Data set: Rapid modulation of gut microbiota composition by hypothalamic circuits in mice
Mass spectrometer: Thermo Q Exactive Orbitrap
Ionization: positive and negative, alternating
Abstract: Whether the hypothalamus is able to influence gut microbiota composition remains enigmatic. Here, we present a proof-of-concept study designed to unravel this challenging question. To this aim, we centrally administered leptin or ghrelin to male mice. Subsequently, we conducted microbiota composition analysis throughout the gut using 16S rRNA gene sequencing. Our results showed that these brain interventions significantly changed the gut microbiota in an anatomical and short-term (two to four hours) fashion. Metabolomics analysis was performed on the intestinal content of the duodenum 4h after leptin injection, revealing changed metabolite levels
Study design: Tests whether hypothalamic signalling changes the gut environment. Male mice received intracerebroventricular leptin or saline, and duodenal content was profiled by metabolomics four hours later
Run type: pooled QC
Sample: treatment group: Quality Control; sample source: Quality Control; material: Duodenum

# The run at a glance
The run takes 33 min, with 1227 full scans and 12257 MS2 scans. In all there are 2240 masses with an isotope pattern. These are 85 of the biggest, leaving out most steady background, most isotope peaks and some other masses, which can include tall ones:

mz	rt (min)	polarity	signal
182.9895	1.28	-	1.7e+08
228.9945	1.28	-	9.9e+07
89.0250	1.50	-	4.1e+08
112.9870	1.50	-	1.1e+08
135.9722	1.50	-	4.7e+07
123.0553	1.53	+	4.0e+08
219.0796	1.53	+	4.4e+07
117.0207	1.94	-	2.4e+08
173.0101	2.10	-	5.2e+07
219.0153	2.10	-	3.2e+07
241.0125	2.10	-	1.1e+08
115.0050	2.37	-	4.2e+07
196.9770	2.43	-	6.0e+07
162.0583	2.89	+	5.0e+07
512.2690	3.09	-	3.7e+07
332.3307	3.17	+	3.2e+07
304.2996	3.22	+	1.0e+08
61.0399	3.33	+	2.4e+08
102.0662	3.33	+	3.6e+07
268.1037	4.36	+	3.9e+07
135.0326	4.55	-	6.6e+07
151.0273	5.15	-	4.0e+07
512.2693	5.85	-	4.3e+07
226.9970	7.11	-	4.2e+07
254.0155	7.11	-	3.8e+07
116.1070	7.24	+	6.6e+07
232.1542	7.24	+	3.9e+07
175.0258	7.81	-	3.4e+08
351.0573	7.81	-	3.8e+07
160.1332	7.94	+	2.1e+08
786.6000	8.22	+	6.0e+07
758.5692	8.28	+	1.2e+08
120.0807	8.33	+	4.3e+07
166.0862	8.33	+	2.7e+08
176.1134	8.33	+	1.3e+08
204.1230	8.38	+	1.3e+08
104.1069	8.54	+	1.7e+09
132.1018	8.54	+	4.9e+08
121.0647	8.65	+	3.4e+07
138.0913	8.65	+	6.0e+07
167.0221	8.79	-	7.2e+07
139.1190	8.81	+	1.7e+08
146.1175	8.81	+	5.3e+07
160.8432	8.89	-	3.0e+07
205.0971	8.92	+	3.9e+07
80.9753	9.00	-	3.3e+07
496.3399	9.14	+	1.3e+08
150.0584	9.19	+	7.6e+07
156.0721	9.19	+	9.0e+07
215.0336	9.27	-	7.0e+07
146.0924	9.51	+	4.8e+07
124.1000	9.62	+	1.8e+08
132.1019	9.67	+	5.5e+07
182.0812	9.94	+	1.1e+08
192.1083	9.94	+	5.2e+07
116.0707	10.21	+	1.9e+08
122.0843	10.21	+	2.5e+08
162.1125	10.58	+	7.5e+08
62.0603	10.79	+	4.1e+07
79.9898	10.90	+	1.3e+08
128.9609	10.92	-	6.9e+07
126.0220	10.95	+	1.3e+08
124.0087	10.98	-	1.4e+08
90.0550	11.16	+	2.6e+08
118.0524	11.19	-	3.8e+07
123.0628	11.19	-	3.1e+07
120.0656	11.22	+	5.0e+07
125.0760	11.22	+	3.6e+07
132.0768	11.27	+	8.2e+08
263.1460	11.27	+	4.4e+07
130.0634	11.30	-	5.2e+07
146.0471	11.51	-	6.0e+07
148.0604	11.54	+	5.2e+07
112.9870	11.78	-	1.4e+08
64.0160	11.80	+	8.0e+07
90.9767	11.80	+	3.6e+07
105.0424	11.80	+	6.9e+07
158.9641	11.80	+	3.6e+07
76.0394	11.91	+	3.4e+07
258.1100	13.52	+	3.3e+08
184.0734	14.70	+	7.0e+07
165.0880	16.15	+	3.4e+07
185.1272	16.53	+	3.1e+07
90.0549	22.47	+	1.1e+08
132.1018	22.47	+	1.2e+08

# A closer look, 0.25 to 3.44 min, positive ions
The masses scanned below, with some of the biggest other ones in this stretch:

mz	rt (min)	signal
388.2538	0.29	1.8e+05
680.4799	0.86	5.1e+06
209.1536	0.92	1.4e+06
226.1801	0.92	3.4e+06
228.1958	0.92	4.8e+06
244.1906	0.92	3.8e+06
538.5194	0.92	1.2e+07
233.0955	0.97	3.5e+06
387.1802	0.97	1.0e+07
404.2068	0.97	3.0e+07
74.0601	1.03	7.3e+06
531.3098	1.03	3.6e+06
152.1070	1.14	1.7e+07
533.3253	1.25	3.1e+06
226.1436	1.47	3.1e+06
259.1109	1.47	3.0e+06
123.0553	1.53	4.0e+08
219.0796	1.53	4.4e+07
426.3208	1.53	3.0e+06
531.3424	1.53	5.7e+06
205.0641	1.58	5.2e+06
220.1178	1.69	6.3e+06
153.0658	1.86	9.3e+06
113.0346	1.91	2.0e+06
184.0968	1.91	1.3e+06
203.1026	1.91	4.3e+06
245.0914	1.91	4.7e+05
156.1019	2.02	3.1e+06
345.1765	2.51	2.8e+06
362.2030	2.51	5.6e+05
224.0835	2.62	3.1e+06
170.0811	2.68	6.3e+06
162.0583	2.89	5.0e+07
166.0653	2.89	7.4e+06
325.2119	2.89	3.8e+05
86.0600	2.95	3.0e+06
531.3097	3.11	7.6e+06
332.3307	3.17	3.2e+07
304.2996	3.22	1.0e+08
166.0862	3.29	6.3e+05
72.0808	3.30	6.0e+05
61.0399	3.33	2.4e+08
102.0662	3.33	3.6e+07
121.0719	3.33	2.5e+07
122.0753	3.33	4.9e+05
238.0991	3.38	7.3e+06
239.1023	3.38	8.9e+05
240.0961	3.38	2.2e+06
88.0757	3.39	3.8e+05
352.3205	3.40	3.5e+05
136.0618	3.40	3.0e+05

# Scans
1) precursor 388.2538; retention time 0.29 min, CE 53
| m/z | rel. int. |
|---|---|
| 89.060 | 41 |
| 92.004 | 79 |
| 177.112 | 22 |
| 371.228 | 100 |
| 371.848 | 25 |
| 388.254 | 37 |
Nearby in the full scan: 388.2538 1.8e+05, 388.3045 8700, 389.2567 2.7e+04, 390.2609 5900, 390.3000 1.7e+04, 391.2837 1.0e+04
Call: Best structure, with high confidence: Octaethylene glycol, OCCOCCOCCOCCOCCOCCOCCOCCO (C16H34O9, [M+NH4]+).
Annotated peaks: 388.254 precursor; 371.228 C16H35O9+ loss of NH3; 177.112 C8H17O4+; 89.060 C4H9O2+
Ranked candidates for C16H34O9 [M+NH4]+: Octaethylene glycol, OCCOCCOCCOCCOCCOCCOCCOCCO: 0.91; none of these: 0.09

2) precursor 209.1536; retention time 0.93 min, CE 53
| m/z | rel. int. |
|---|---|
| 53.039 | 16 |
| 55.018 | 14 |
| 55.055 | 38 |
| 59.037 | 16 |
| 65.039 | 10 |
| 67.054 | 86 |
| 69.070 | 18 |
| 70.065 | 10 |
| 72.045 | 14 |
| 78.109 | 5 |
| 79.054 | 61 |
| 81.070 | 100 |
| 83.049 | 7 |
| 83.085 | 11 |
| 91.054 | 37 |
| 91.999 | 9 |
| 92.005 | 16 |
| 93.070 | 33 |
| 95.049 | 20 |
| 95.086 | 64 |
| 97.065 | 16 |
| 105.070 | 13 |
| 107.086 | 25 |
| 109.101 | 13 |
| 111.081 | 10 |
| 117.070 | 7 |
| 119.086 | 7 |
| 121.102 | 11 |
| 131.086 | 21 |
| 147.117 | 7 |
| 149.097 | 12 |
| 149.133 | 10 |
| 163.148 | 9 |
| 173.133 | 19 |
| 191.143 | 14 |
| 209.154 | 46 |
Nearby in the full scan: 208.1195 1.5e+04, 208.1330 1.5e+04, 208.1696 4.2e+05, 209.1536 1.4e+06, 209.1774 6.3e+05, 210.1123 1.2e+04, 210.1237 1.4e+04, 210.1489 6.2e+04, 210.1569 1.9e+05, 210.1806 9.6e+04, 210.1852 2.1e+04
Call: Composition C13H21O2+; not identified further.
Annotated peaks: 209.154 precursor; 191.143 C13H19O+ loss of H2O; 173.133 C13H17+ loss of 2 H2O; 163.148 C12H19+ loss of CH2O2; 149.133 C11H17+ loss of C2H4O2; 149.097 C10H13O+ loss of C3H8O; 147.117 C11H15+ loss of C2H6O2; 131.086 C10H11+; 121.102 C9H13+ loss of C4H8O2; 119.086 C9H11+ loss of C4H10O2; 111.081 C7H11O+ loss of C6H10O; 109.101 C8H13+ loss of C5H8O2; 107.086 C8H11+ loss of C5H10O2; 105.070 C8H9+ loss of C5H12O2; 97.065 C6H9O+ loss of C7H12O; 95.086 C7H11+ loss of C6H10O2; 95.049 C6H7O+ loss of C7H14O; 93.070 C7H9+ loss of C6H12O2; 91.054 C7H7+ loss of C6H14O2; 83.085 C6H11+ loss of C7H10O2; 83.049 C5H7O+ loss of C8H14O; 81.070 C6H9+ loss of C7H12O2; 79.054 C6H7+ loss of C7H14O2; 69.070 C5H9+ loss of C8H12O2; 67.054 C5H7+ loss of C8H14O2; 65.039 C5H5+ loss of C8H16O2; 55.055 C4H7+ loss of C9H14O2; 55.018 C3H3O+ loss of C10H18O; 53.039 C4H5+ loss of C9H16O2

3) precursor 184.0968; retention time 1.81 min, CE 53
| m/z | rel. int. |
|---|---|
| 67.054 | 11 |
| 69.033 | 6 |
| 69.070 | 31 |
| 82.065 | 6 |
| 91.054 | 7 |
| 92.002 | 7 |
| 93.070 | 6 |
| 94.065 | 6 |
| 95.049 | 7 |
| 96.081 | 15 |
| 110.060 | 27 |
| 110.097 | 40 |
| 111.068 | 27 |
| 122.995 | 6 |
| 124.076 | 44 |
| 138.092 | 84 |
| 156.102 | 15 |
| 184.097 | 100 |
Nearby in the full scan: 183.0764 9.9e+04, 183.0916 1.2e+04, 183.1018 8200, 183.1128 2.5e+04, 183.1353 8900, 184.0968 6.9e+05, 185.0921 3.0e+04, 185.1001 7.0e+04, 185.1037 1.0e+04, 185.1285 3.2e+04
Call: Composition C9H14NO3+; not identified further.
Annotated peaks: 184.097 precursor; 156.102 C8H14NO2+ loss of CO; 138.092 C8H12NO+ loss of CH2O2; 124.076 C7H10NO+ loss of C2H4O2; 110.097 C7H12N+ loss of C2H2O3; 110.060 C6H8NO+ loss of C3H6O2; 96.081 C6H10N+ loss of C3H4O3; 95.049 C6H7O+ loss of C3H7NO2; 94.065 C6H8N+ loss of C3H6O3; 93.070 C7H9+ loss of C2H5NO3; 91.054 C7H7+ loss of C2H7NO3; 82.065 C5H8N+ loss of C4H6O3; 69.070 C5H9+ loss of C4H5NO3; 69.033 C4H5O+ loss of C5H9NO2; 67.054 C5H7+ loss of C4H7NO3

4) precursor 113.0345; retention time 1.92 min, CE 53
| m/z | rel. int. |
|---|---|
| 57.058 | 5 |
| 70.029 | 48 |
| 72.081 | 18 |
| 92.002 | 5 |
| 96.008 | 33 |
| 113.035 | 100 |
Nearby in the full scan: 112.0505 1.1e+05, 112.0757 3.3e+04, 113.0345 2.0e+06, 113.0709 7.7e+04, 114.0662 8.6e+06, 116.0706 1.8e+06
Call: C4H5N2O2+; most likely C4H4N2O2 as [M+H]+. No structure assigned.
Annotated peaks: 113.035 precursor; 96.008 C4H2NO2+ loss of NH3; 70.029 C3H4NO+ loss of HNCO
Ranked candidates for C4H4N2O2 [M+H]+: Uracil, O=c1cc[nH]c(=O)[nH]1: 0.14; 4-iminooxazin-3-one, N=c1cco[nH]c1=O: 0.06; none of these: 0.80

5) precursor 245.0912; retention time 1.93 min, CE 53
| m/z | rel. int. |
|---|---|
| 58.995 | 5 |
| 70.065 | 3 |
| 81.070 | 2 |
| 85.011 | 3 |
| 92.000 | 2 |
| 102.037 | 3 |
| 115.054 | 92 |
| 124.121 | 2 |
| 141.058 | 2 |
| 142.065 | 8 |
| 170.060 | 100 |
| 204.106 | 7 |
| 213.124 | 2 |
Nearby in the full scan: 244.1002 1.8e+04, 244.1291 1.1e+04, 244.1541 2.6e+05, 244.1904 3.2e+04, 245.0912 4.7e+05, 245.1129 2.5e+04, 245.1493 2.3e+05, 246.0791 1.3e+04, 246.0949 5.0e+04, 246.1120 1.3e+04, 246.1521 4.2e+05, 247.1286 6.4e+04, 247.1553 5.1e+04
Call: C13H13N2O3+; most likely C13H12N2O3 as [M+H]+. No structure assigned.
Annotated peaks: 170.060 C11H8NO+ loss of C2H5NO2; 142.065 C10H8N+ loss of C3H5NO3; 115.054 C9H7+ loss of C4H6N2O3
Ranked candidates for C13H12N2O3 [M+H]+: 2-[3-(1H-indol-2-yl)prop-2-enoylamino]acetic acid, O=C(O)CNC(=O)C=Cc1cc2ccccc2[nH]1: 0.21; Indolyl-3-acryloylglycine, O=C(O)CNC(=O)C=Cc1c[nH]c2ccccc12: 0.18; none of these: 0.61

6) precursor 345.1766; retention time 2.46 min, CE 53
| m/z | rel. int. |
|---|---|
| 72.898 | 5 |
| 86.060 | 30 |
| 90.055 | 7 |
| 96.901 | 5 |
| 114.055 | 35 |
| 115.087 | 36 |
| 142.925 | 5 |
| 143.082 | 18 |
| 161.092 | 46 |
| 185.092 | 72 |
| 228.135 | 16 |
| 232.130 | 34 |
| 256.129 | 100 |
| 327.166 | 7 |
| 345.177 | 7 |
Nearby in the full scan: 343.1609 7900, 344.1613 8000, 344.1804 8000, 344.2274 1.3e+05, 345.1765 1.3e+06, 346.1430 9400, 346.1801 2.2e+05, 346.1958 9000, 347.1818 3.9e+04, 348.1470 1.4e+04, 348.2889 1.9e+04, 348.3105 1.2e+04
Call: Composition C14H25N4O6+; not identified further. Likely class: Polypeptides.
Annotated peaks: 345.177 precursor; 327.166 C14H23N4O5+ loss of H2O; 256.129 C11H18N3O4+ loss of C3H7NO2; 232.130 C9H18N3O4+ loss of C5H7NO2; 228.135 C10H18N3O3+ loss of C4H7NO3; 185.092 C8H13N2O3+ loss of C6H12N2O3; 161.092 C6H13N2O3+ loss of C8H12N2O3; 143.082 C6H11N2O2+; 115.087 C5H11N2O+; 114.055 C5H8NO2+; 90.055 C3H8NO2+; 86.060 C4H8NO+

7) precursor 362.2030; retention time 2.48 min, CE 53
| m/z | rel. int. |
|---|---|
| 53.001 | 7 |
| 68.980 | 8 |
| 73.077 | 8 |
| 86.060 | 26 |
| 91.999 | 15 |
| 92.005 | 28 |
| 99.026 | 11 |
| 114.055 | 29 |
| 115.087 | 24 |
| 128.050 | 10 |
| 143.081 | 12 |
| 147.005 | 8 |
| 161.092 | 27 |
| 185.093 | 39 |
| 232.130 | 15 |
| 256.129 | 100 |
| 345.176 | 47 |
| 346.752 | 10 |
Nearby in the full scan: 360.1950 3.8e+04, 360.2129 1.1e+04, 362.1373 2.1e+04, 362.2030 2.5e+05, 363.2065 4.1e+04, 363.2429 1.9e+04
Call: Tentatively CC(=O)NC(C)C(=O)NC(C)C(=O)NC(C)C(=O)NC(C)C(=O)O or a related isomer (C14H24N4O6, [M+NH4]+). Likely class: Polypeptides.
Annotated peaks: 256.129 C11H18N3O4+ loss of C3H10N2O2; 232.130 C9H18N3O4+ loss of C5H10N2O2; 185.093 C8H13N2O3+ loss of C6H15N3O3; 161.092 C6H13N2O3+; 143.081 C6H11N2O2+; 128.050 C9H6N+; 115.087 C5H11N2O+; 114.055 C5H8NO2+; 86.060 C4H8NO+; 73.077 C3H9N2+

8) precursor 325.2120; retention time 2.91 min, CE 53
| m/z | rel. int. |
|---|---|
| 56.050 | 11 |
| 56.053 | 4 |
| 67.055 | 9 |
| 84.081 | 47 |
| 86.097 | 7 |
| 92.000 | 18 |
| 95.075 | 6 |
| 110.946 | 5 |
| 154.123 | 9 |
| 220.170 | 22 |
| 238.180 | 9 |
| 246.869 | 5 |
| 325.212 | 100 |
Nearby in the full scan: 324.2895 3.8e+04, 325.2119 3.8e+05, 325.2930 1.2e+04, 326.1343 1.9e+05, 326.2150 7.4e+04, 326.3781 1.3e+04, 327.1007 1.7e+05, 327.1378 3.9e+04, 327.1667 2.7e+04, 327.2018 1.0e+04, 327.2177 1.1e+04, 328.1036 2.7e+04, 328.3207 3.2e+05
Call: Best formula C17H28N2O4 as [M+H]+; not identified further.
Annotated peaks: 325.212 precursor; 238.180 C14H24NO2+ loss of C3H5NO2; 220.170 C14H22NO+ loss of C3H7NO3; 154.123 C9H16NO+ loss of C8H13NO3; 92.000 C4N2O+•; 86.097 C5H12N+; 84.081 C5H10N+; 67.055 C5H7+; 56.050 C3H6N+

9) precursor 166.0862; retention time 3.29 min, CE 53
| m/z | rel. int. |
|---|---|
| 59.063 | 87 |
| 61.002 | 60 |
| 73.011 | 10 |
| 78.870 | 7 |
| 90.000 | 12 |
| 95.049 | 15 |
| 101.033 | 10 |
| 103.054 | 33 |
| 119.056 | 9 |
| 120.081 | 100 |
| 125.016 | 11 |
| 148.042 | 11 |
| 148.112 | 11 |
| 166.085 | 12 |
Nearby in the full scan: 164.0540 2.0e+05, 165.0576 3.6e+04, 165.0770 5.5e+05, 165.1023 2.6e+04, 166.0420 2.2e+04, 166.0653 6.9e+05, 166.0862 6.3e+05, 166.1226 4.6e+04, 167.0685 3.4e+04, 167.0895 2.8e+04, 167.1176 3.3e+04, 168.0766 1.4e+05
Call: C9H12NO2+; most likely C9H11NO2 as [M+H]+. No structure assigned. Much of the strong signal is not assigned to this ion. The spectrum may be mixed.

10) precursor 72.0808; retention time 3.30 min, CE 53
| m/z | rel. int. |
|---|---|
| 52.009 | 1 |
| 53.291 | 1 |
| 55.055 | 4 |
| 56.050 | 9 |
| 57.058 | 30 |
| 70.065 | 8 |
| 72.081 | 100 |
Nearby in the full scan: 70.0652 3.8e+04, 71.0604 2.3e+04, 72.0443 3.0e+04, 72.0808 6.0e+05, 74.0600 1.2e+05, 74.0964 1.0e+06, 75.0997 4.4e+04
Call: Composition C4H10N+; not identified further. May be an in-source fragment.
Annotated peaks: 72.081 precursor; 56.050 C3H6N+ loss of CH4; 55.055 C4H7+ loss of NH3

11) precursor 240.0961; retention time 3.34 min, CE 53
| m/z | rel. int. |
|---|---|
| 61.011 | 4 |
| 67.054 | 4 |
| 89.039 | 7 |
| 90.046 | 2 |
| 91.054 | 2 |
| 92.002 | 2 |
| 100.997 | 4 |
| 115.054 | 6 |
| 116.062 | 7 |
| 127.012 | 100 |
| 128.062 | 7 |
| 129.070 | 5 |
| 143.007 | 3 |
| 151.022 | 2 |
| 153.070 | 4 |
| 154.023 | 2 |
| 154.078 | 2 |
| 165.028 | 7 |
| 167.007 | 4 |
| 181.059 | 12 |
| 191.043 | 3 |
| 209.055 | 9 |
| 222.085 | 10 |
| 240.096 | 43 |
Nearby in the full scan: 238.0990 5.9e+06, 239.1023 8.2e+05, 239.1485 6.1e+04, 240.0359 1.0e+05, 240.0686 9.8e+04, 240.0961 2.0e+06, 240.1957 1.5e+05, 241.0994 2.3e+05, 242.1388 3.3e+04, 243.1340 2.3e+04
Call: Composition C13H17ClNO+; not identified further. What was isolated is the M+2 isotope of that ion.

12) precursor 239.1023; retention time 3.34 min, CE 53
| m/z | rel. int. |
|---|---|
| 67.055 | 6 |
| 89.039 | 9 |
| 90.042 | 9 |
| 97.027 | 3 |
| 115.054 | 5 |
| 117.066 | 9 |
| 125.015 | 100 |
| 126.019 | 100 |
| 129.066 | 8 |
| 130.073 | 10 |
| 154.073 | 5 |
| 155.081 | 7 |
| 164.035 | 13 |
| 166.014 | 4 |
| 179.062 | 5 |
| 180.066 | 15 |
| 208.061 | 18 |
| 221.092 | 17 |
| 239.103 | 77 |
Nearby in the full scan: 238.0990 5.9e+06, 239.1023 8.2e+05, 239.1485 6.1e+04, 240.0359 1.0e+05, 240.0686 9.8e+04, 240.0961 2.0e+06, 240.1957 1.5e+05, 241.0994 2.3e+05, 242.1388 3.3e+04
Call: Composition C13H17ClNO+; not identified further. What was isolated is the M+1 isotope of that ion.

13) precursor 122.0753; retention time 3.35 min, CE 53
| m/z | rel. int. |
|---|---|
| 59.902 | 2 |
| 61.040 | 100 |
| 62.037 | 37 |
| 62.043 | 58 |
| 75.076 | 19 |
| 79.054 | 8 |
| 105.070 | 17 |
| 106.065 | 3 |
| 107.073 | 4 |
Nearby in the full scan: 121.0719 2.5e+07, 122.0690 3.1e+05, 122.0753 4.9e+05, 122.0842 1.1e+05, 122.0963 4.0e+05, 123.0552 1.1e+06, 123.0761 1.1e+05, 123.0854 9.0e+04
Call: Unassigned. The spectrum may be mixed.

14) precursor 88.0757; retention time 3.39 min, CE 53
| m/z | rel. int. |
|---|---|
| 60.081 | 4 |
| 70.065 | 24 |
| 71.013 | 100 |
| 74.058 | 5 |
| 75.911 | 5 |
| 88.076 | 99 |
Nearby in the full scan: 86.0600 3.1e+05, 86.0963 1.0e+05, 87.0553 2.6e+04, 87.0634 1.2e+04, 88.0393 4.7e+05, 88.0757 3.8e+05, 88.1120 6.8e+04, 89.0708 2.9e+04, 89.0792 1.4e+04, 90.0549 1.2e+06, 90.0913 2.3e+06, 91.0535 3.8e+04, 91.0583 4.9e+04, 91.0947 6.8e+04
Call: C4H10NO+; most likely C4H9NO as [M+H]+. No structure assigned. The spectrum may be mixed.

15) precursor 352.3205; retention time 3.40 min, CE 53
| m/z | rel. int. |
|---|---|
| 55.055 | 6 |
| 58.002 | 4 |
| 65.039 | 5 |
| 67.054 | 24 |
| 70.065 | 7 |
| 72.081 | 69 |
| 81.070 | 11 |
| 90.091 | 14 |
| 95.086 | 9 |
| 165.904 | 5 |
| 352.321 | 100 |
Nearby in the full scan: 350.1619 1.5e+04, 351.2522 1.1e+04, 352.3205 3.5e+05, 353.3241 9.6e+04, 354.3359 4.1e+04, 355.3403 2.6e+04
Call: Tentatively 2-(dimethylamino)ethyl (9Z,12Z)-octadeca-9,12-dienoate, CCCCCC=CCC=CCCCCCCCC(=O)OCCN(C)C or a related isomer (C22H41NO2, [M+H]+). Likely class: Fatty Acyls.
Annotated peaks: 352.321 precursor; 95.086 C7H11+; 90.091 C4H12NO+; 81.070 C6H9+; 72.081 C4H10N+; 70.065 C4H8N+; 67.054 C5H7+; 65.039 C5H5+; 55.055 C4H7+

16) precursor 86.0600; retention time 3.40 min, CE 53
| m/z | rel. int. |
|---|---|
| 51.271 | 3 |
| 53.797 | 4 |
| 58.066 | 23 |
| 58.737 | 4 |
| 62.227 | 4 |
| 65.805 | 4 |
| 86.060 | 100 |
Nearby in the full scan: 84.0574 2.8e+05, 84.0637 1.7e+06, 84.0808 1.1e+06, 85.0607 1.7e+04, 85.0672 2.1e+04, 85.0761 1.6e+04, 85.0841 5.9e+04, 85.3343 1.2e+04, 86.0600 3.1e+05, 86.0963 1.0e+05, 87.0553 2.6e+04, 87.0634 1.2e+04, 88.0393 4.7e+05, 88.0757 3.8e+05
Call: C4H8NO+; most likely C4H7NO as [M+H]+. No structure assigned. This scan alone may not settle the call.
Annotated peaks: 86.060 precursor; 58.066 C3H8N+ loss of CO
Ranked candidates for C4H7NO [M+H]+: Methacrylamide, C=C(C)C(N)=O: 0.06; 1,3-dimethylaziridin-2-one, CC1C(=O)N1C: 0.03; 1-(aziridin-1-yl)ethanone, CC(=O)N1CC1: 0.03; none of these: 0.88

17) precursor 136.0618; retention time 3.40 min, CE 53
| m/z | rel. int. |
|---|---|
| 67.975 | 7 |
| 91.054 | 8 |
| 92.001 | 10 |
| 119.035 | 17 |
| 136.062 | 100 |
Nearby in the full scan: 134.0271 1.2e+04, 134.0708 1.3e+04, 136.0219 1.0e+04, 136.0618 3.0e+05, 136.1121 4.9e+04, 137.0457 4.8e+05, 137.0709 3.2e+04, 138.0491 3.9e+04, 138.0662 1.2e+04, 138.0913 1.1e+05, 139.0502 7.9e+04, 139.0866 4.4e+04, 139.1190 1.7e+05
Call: Composition C5H6N5+; not identified further.

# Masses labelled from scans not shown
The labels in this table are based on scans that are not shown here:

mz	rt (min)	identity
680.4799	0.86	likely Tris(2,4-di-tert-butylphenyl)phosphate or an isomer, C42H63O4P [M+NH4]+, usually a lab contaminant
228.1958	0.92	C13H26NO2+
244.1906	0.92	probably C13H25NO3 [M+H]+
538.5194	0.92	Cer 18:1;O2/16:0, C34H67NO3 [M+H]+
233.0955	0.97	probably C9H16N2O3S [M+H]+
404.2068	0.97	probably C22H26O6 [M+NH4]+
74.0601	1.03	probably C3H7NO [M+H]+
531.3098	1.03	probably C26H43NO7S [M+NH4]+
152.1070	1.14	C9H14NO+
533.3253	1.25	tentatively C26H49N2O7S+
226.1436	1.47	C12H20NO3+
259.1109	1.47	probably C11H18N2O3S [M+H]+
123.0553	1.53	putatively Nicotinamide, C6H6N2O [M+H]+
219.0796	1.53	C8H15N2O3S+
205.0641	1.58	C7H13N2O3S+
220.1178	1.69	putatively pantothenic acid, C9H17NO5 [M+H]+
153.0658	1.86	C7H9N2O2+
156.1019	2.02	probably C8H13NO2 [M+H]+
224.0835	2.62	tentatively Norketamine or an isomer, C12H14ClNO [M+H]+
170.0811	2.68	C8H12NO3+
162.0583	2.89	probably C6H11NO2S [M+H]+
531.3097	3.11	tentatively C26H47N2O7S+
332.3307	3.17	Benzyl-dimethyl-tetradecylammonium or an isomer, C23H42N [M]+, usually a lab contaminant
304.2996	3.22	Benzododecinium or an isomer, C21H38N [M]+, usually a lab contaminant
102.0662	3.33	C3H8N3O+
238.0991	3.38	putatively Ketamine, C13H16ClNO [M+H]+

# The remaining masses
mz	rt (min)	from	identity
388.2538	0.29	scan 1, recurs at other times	Octaethylene glycol, C16H34O9 [M+NH4]+, usually a lab contaminant (perhaps background, or a peak's tail)
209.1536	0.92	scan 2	C13H21O2+
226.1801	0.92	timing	probably [M+H-H2O]+ of the molecule that gives 244.1906 (C13H25NO3)
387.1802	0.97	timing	probably [M+H]+ of the molecule that gives 404.2068 (C22H26O6)
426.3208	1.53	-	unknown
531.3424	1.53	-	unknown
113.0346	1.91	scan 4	probably C4H4N2O2 [M+H]+
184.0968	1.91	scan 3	C9H14NO3+
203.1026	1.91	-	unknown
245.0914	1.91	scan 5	probably C13H12N2O3 [M+H]+
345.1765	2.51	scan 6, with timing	probably [M+H]+ of the molecule that gives 362.2030 (C14H24N4O6)
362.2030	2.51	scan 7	tentatively CC(=O)NC(C)C(=O)NC(C)C(=O)NC(C)C(=O)NC(C)C(=O)O or an isomer, C14H24N4O6 [M+NH4]+
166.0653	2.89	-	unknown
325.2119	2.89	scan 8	probably C17H28N2O4 [M+H]+
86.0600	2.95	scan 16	probably C4H7NO [M+H]+
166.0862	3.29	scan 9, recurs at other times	probably C9H11NO2 [M+H]+ (the spectrum may be mixed) (perhaps background, or a peak's tail)
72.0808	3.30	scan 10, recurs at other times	C4H10N+ (perhaps background, or a peak's tail)
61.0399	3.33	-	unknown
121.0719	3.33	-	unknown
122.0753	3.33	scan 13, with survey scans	probably an isotope peak of 121.0719
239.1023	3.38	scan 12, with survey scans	probably an isotope peak of 238.0991
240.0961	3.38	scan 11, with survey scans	probably an isotope peak of 238.0991
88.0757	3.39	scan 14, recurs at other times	probably C4H9NO [M+H]+ (the spectrum may be mixed) (perhaps background, or a peak's tail)
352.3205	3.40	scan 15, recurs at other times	tentatively 2-(dimethylamino)ethyl (9Z,12Z)-octadeca-9,12-dienoate or an isomer, C22H41NO2 [M+H]+ (perhaps background, or a peak's tail)
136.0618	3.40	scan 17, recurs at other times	probably C5H6N5+ (perhaps background, or a peak's tail)

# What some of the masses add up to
- At 0.92 min, 2 masses probably come from one molecule, C13H25NO3: 244.1906 [M+H]+ and 226.1801 [M+H-H2O]+.
- At 0.97 min, 2 masses probably come from one molecule, C22H26O6: 404.2068 [M+NH4]+ and 387.1802 [M+H]+.
- At 2.51 min, 2 masses probably come from one molecule, tentatively CC(=O)NC(C)C(=O)NC(C)C(=O)NC(C)C(=O)NC(C)C(=O)O or an isomer (C14H24N4O6): 362.2030 [M+NH4]+ and 345.1765 [M+H]+.